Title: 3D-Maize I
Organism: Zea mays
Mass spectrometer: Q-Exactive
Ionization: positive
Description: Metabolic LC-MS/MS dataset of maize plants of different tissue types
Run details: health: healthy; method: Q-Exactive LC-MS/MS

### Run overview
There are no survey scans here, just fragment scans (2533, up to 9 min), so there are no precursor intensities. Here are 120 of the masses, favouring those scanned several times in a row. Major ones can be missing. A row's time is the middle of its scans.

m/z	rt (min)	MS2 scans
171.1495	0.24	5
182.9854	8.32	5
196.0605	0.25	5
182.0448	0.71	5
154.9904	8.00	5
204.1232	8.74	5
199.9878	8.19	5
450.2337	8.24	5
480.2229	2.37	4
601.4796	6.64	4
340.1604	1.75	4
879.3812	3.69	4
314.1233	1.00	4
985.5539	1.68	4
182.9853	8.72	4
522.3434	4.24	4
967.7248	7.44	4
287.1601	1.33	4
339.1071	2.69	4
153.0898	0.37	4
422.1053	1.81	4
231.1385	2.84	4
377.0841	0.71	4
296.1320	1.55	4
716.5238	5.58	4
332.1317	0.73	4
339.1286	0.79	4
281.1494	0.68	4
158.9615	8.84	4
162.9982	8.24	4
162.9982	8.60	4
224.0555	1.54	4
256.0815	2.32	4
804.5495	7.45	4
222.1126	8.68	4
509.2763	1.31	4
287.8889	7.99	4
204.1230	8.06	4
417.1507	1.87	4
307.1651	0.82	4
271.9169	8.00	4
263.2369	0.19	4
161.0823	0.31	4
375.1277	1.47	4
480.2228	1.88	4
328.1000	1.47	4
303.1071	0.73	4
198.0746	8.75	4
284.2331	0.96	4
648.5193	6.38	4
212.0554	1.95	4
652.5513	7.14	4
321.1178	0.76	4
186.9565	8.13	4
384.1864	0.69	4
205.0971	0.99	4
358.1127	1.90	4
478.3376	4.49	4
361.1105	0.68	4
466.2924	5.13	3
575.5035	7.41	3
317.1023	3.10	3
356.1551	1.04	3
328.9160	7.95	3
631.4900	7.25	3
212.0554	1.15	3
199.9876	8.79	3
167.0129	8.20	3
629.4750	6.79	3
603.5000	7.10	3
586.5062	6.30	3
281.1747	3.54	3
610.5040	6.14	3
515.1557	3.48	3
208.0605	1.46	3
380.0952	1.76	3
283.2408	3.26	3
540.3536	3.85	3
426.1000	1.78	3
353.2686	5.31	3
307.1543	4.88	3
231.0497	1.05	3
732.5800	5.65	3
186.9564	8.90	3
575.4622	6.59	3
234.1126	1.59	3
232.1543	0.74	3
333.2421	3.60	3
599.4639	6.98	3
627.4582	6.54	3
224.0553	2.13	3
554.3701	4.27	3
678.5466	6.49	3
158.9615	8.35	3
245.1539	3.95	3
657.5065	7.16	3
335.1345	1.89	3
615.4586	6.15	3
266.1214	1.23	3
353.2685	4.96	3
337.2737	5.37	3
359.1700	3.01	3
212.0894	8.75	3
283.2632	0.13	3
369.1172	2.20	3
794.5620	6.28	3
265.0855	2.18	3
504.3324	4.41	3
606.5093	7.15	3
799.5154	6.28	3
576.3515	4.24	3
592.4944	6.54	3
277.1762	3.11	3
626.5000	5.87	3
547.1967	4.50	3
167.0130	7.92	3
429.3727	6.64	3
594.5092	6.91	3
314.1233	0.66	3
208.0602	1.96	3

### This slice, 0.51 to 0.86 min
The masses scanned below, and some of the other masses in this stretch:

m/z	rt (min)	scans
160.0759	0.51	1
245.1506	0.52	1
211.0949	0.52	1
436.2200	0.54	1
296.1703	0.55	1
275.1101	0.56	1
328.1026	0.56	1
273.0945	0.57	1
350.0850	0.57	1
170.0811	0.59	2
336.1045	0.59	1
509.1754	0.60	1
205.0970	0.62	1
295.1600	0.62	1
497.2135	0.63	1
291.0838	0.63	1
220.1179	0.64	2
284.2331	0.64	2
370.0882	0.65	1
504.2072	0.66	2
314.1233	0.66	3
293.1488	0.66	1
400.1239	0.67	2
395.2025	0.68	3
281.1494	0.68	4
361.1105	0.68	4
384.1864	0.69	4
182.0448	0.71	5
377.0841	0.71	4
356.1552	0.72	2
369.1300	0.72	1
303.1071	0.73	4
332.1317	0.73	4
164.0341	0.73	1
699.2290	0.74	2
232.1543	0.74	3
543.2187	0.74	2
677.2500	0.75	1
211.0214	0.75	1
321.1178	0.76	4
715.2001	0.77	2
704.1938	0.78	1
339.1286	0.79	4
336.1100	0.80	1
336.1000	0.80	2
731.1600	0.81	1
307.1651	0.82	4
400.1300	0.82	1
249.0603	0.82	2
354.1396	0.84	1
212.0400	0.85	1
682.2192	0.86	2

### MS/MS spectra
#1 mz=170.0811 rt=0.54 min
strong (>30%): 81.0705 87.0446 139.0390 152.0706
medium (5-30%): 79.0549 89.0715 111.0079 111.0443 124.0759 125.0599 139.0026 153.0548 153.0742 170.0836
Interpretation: Fragment formulas: 152.0706 C8H10NO2+, 139.0390 C7H7O3+, 87.0446 C4H7O2+, 81.0705 C6H9+. Composition C8H12NO3+; not identified further. Confidence 0.99.

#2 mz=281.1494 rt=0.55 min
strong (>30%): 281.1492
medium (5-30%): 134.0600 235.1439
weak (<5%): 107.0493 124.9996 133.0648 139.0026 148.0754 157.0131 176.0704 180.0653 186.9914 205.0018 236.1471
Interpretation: Assigned product ions: 235.1439 C13H19N2O2+, 180.0653 C9H10NO3+, 176.0704 C10H10NO2+, 134.0600 C8H8NO+, 133.0648 C9H9O+, 107.0493 C7H7O+. Ion formula probably C14H21N2O4+. Confidence 0.90.
Chance of each structure for C14H20N2O4 [M+H]+: 17% CCC(C)C(N=Cc1c(CO)cnc(C)c1O)C(=O)O; 3% Val-Tyr, CC(C)C(N)C(=O)NC(Cc1ccc(O)cc1)C(=O)O; 80% not listed

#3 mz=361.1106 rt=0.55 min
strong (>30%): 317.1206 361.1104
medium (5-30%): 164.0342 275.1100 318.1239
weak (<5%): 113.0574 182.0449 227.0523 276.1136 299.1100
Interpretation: Fragments: 317.1206 C12H22NaO8+, 275.1100 C10H20NaO7+, 227.0523 C8H12NaO6+. Ion C13H22NaO10+, likely [M+Na]+ of C13H22O10; structure open. Confidence 0.97.

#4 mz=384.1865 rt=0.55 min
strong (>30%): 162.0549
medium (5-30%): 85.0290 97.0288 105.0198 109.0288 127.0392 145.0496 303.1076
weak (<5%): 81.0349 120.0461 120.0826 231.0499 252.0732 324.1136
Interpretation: Fragments: 303.1076 C13H19O8+, 162.0549 C9H8NO2+, 127.0392 C6H7O3+, 85.0290 C4H5O2+. Composition C15H30NO10+; not identified further. Confidence 0.99.

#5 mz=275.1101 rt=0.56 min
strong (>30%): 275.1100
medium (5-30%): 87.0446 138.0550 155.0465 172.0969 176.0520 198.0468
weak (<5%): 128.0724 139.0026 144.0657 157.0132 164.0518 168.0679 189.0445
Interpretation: Fragments with one fitting formula: 144.0657 C6H10NO3+, 87.0446 C4H7O2+.

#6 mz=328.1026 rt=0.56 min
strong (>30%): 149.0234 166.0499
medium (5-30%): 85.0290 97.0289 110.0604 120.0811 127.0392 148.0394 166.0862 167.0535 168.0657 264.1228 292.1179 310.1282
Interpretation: Assigned ions: 168.0657 C8H10NO3+, 166.0499 C8H8NO3+, 149.0234 C8H5O3+, 148.0394 C8H6NO2+, 97.0289 C5H5O2+, 85.0290 C4H5O2+. Ion C14H18NO8+, likely [M+H]+ of C14H17NO8; structure open. Confidence 0.76.
Chance of each structure for C14H17NO8 [M+H]+: 14% HBOA + O-Hex, O=C1Nc2ccccc2OC1OC1OC(CO)C(O)C(O)C1O; 6% O=C1Oc2ccccc2NC1OC1OC(CO)C(O)C(O)C1O; 4% O=C(O)c1ccc(C(=O)NC2OC(CO)C(O)C(O)C2O)cc1; 76% not listed

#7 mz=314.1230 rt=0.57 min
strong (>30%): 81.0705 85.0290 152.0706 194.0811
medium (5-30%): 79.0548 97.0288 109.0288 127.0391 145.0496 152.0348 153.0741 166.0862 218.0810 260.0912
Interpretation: Fragment formulas: 152.0706 C8H10NO2+, 85.0290 C4H5O2+. Ion C14H20NO7+, likely [M+H]+ of C14H19NO7; structure open. Confidence 0.90.
Chance of each structure for C14H19NO7 [M+H]+: 20% O=C1C2CC=CCC2C(=O)N1C1OC(CO)C(O)C(O)C1O (in silico); 80% not listed

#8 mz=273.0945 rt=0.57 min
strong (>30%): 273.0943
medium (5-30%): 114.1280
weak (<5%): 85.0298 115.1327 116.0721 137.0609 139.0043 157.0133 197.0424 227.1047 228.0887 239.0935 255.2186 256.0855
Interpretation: Fragments with one fitting formula: 137.0609 C8H9O2+.

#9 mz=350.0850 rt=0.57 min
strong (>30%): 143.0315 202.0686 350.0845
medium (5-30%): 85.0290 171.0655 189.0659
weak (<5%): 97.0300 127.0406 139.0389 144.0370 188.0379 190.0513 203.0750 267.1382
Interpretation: Elutes with scan 6, and the two masses fit one molecule, C14H17NO8, as [M+H]+ there and [M+Na]+ here. That would make the ion C14H17NNaO8+.

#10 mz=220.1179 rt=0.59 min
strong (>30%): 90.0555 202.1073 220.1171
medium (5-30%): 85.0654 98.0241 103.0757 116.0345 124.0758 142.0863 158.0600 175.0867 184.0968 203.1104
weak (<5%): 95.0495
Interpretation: Assigned product ions: 202.1073 C9H16NO4+, 90.0555 C3H8NO2+. pantothenic acid, C9H17NO5, [M+H]+, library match (level 2). SMILES CC(C)(CO)C(O)C(=O)NCCC(=O)O

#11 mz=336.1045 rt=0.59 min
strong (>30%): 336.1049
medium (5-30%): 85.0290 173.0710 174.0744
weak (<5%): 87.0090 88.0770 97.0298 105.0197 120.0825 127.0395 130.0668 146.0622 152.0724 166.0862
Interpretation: Elutes with scan 7, and the two masses fit one molecule, C14H19NO7, as [M+H]+ there and [M+Na]+ here. From this scan alone: Fragments with one fitting formula: 127.0395 C6H7O3+, 85.0290 C4H5O2+.

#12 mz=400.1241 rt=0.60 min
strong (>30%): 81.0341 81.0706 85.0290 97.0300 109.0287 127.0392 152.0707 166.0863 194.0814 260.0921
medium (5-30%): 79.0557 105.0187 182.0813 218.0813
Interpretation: Peaks explained: 127.0392 C6H7O3+, 85.0290 C4H5O2+. Ion C17H22NO10+, likely [M+H]+ of C17H21NO10; structure open. Confidence 0.97.
Chance of each structure for C17H21NO10 [M+H]+: 14% O=C(O)CC(=O)OCC1OC(N2C(=O)C3CC=CCC3C2=O)C(O)C(O)C1O (in silico); 86% not listed

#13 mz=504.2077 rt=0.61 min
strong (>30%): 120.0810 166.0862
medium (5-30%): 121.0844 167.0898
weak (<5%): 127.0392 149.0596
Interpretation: Assigned ions: 166.0862 C9H12NO2+, 120.0810 C8H10N+. Ion formula probably C22H34NO12+. Confidence 0.77.

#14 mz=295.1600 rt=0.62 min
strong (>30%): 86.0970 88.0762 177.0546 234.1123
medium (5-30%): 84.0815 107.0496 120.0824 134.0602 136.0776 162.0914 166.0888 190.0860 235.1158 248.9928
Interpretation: Fragments with one fitting formula: 88.0762 C4H10NO+, 86.0970 C5H12N+, 84.0815 C5H10N+.

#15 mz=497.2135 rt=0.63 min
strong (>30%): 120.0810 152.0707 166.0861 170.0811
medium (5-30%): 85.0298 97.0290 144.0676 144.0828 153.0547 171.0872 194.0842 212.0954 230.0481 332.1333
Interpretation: Fragments with one fitting formula: 120.0810 C8H10N+, 97.0290 C5H5O2+.

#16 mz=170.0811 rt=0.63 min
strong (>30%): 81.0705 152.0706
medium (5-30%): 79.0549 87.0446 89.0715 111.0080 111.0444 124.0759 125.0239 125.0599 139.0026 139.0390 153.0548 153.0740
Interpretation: Fragment formulas: 152.0706 C8H10NO2+, 139.0390 C7H7O3+, 87.0446 C4H7O2+, 81.0705 C6H9+. Composition C8H12NO3+; not identified further. Confidence 0.99.

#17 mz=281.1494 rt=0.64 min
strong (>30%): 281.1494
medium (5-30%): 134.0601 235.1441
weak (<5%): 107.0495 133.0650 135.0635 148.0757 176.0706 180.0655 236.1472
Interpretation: Assigned ions: 235.1441 C13H19N2O2+, 180.0655 C9H10NO3+, 176.0706 C10H10NO2+, 134.0601 C8H8NO+, 133.0650 C9H9O+, 107.0495 C7H7O+. Ion formula probably C14H21N2O4+. Confidence 0.90.

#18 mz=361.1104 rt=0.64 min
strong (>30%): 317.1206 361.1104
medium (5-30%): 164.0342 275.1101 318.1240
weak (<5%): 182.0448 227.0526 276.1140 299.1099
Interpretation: Assigned ions: 317.1206 C12H22NaO8+, 275.1101 C10H20NaO7+, 227.0526 C8H12NaO6+. Ion C13H22NaO10+, likely [M+Na]+ of C13H22O10; structure open. Confidence 0.98.

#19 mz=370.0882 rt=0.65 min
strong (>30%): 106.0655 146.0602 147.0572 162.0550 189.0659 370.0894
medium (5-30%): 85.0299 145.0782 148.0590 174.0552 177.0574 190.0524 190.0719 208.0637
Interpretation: Fragments with one fitting formula: 106.0655 C7H8N+.

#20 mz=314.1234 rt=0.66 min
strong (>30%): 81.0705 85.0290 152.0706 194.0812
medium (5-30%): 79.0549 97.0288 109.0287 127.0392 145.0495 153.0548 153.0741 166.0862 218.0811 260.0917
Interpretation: Fragment formulas: 152.0706 C8H10NO2+, 81.0705 C6H9+. Ion C14H20NO7+, likely [M+H]+ of C14H19NO7; structure open. Confidence 0.91.
Chance of each structure for C14H19NO7 [M+H]+: 20% O=C1C2CC=CCC2C(=O)N1C1OC(CO)C(O)C(O)C1O (in silico); 80% not listed

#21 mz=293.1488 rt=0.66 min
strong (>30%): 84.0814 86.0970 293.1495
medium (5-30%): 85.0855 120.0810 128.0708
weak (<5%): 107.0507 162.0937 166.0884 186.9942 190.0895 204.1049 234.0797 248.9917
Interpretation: Assigned product ions: 128.0708 C6H10NO2+, 120.0810 C8H10N+, 86.0970 C5H12N+, 84.0814 C5H10N+. Ion C15H21N2O4+, likely [M+H]+ of C15H20N2O4; structure open. Confidence 0.75.

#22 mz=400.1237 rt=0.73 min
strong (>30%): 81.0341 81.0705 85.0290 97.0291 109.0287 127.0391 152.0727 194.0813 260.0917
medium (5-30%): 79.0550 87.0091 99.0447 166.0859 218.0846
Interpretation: Peaks explained: 260.0917 C14H14NO4+, 194.0813 C10H12NO3+, 127.0391 C6H7O3+, 109.0287 C6H5O2+, 85.0290 C4H5O2+, 81.0705 C6H9+. Ion C17H22NO10+, likely [M+H]+ of C17H21NO10; structure open. Confidence 0.98.
Chance of each structure for C17H21NO10 [M+H]+: 14% O=C(O)CC(=O)OCC1OC(N2C(=O)C3CC=CCC3C2=O)C(O)C(O)C1O (in silico); 86% not listed

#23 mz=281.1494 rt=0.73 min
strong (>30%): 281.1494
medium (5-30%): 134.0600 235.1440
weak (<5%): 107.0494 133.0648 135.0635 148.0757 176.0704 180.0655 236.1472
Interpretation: Fragment formulas: 235.1440 C13H19N2O2+, 176.0704 C10H10NO2+, 134.0600 C8H8NO+. Ion formula probably C14H21N2O4+. Confidence 0.90.
Chance of each structure for C14H20N2O4 [M+H]+: 17% CCC(C)C(N=Cc1c(CO)cnc(C)c1O)C(=O)O; 3% Val-Tyr, CC(C)C(N)C(=O)NC(Cc1ccc(O)cc1)C(=O)O; 80% not listed

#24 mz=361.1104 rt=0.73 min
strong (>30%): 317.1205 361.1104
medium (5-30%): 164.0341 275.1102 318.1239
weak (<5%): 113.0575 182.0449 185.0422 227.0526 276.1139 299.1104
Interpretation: Assigned product ions: 317.1205 C12H22NaO8+, 299.1104 C12H20NaO7+, 275.1102 C10H20NaO7+, 227.0526 C8H12NaO6+. Ion C13H22NaO10+, likely [M+Na]+ of C13H22O10; structure open. Confidence 0.98.

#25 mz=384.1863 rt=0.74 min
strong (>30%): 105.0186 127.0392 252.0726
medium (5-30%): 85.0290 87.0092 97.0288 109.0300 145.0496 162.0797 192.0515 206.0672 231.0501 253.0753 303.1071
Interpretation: Assigned ions: 252.0726 C8H14NO8+, 127.0392 C6H7O3+, 105.0186 C3H5O4+. Composition C15H30NO10+; not identified further. Confidence 0.99.

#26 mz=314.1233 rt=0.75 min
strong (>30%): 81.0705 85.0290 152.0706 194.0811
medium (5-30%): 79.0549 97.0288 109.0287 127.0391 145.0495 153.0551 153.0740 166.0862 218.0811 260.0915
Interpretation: Fragment formulas: 194.0811 C10H12NO3+, 152.0706 C8H10NO2+, 127.0391 C6H7O3+, 97.0288 C5H5O2+, 85.0290 C4H5O2+, 81.0705 C6H9+. Composition C14H20NO7+; not identified further. Confidence 1.00.

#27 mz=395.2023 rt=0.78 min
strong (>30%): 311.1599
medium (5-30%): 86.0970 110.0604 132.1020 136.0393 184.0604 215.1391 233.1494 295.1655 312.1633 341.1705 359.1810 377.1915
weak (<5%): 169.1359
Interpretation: Fragment formulas: 341.1705 C16H25N2O6+, 311.1599 C15H23N2O5+. Ion C16H31N2O9+, likely [M+H]+ of C16H30N2O9; structure open. Confidence 0.88.

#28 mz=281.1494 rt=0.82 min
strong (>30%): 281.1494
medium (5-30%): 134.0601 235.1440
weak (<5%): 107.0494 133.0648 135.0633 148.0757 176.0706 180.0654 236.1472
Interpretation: Assigned ions: 235.1440 C13H19N2O2+, 134.0601 C8H8NO+. Ion formula probably C14H21N2O4+. Confidence 0.90.
Chance of each structure for C14H20N2O4 [M+H]+: 17% CCC(C)C(N=Cc1c(CO)cnc(C)c1O)C(=O)O; 3% Val-Tyr, CC(C)C(N)C(=O)NC(Cc1ccc(O)cc1)C(=O)O; 80% not listed

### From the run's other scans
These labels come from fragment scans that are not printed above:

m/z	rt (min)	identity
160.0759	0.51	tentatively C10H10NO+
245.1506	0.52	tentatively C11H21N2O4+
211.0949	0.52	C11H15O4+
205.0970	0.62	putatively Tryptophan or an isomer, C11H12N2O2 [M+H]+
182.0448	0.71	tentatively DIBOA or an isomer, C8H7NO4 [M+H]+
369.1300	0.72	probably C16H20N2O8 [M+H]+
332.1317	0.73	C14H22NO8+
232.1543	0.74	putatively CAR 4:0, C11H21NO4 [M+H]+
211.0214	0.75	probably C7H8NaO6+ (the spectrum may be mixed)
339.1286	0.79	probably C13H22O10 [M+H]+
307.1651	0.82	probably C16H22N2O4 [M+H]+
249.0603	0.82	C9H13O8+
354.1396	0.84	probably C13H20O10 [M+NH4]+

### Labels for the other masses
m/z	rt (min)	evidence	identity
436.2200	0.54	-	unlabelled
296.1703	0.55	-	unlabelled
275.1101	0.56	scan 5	unlabelled
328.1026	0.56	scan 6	probably C14H17NO8 [M+H]+
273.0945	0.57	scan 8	unlabelled
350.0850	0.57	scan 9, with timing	probably [M+Na]+ of the molecule that gives 328.1026 (C14H17NO8)
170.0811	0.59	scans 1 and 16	C8H12NO3+
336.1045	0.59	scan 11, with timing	probably [M+Na]+ of the molecule that gives 314.1233 (C14H19NO7)
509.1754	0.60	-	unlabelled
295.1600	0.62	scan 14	unlabelled
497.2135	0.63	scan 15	unlabelled
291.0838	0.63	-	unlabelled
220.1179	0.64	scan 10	putatively pantothenic acid, C9H17NO5 [M+H]+
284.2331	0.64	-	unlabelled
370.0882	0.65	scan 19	unlabelled
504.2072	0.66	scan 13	tentatively C22H34NO12+
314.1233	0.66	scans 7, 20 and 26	probably C14H19NO7 [M+H]+
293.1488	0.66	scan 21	probably C15H20N2O4 [M+H]+
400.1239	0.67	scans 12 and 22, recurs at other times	probably C17H21NO10 [M+H]+ (perhaps background, or a peak's tail)
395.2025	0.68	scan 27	probably C16H30N2O9 [M+H]+
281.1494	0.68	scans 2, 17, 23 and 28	tentatively C14H21N2O4+
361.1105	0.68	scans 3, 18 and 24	probably C13H22O10 [M+Na]+
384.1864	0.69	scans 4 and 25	C15H30NO10+
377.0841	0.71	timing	probably [M+K]+ of the molecule that gives 361.1105 (C13H22O10)
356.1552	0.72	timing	probably [M+NH4]+ of the molecule that gives 361.1105 (C13H22O10)
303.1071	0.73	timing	probably [M+H-2H2O]+ of the molecule that gives 339.1286 (C13H22O10)
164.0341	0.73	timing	probably [M+H-H2O]+ of the molecule that gives 182.0448 (tentatively DIBOA or an isomer)
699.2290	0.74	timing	probably [2M+Na]+ of the molecule that gives 361.1105 (C13H22O10)
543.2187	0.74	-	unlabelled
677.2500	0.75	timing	probably [2M+H]+ of the molecule that gives 339.1286 (C13H22O10)
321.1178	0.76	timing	probably [M+H-H2O]+ of the molecule that gives 339.1286 (C13H22O10)
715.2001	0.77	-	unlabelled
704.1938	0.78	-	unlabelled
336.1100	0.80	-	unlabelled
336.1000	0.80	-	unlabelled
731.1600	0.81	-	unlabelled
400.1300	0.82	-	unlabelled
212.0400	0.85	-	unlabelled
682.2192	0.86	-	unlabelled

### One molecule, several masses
- At 0.56 min, 2 masses probably come from one molecule, C14H17NO8: 328.1026 [M+H]+ and 350.0850 [M+Na]+.
- At 0.66 min, 2 masses probably come from one molecule, C14H19NO7: 314.1233 [M+H]+ and 336.1045 [M+Na]+.
- At 0.68 min, 4 masses probably come from one molecule, C13H22O10: 361.1105 [M+Na]+, 356.1552 [M+NH4]+, 377.0841 [M+K]+ and 699.2290 [2M+Na]+.
- At 0.71 min, 2 masses probably come from one molecule, tentatively DIBOA or an isomer (C8H7NO4): 182.0448 [M+H]+ and 164.0341 [M+H-H2O]+.
- At 0.79 min, 4 masses probably come from one molecule, C13H22O10: 339.1286 [M+H]+, 321.1178 [M+H-H2O]+, 303.1071 [M+H-2H2O]+ and 677.2500 [2M+H]+.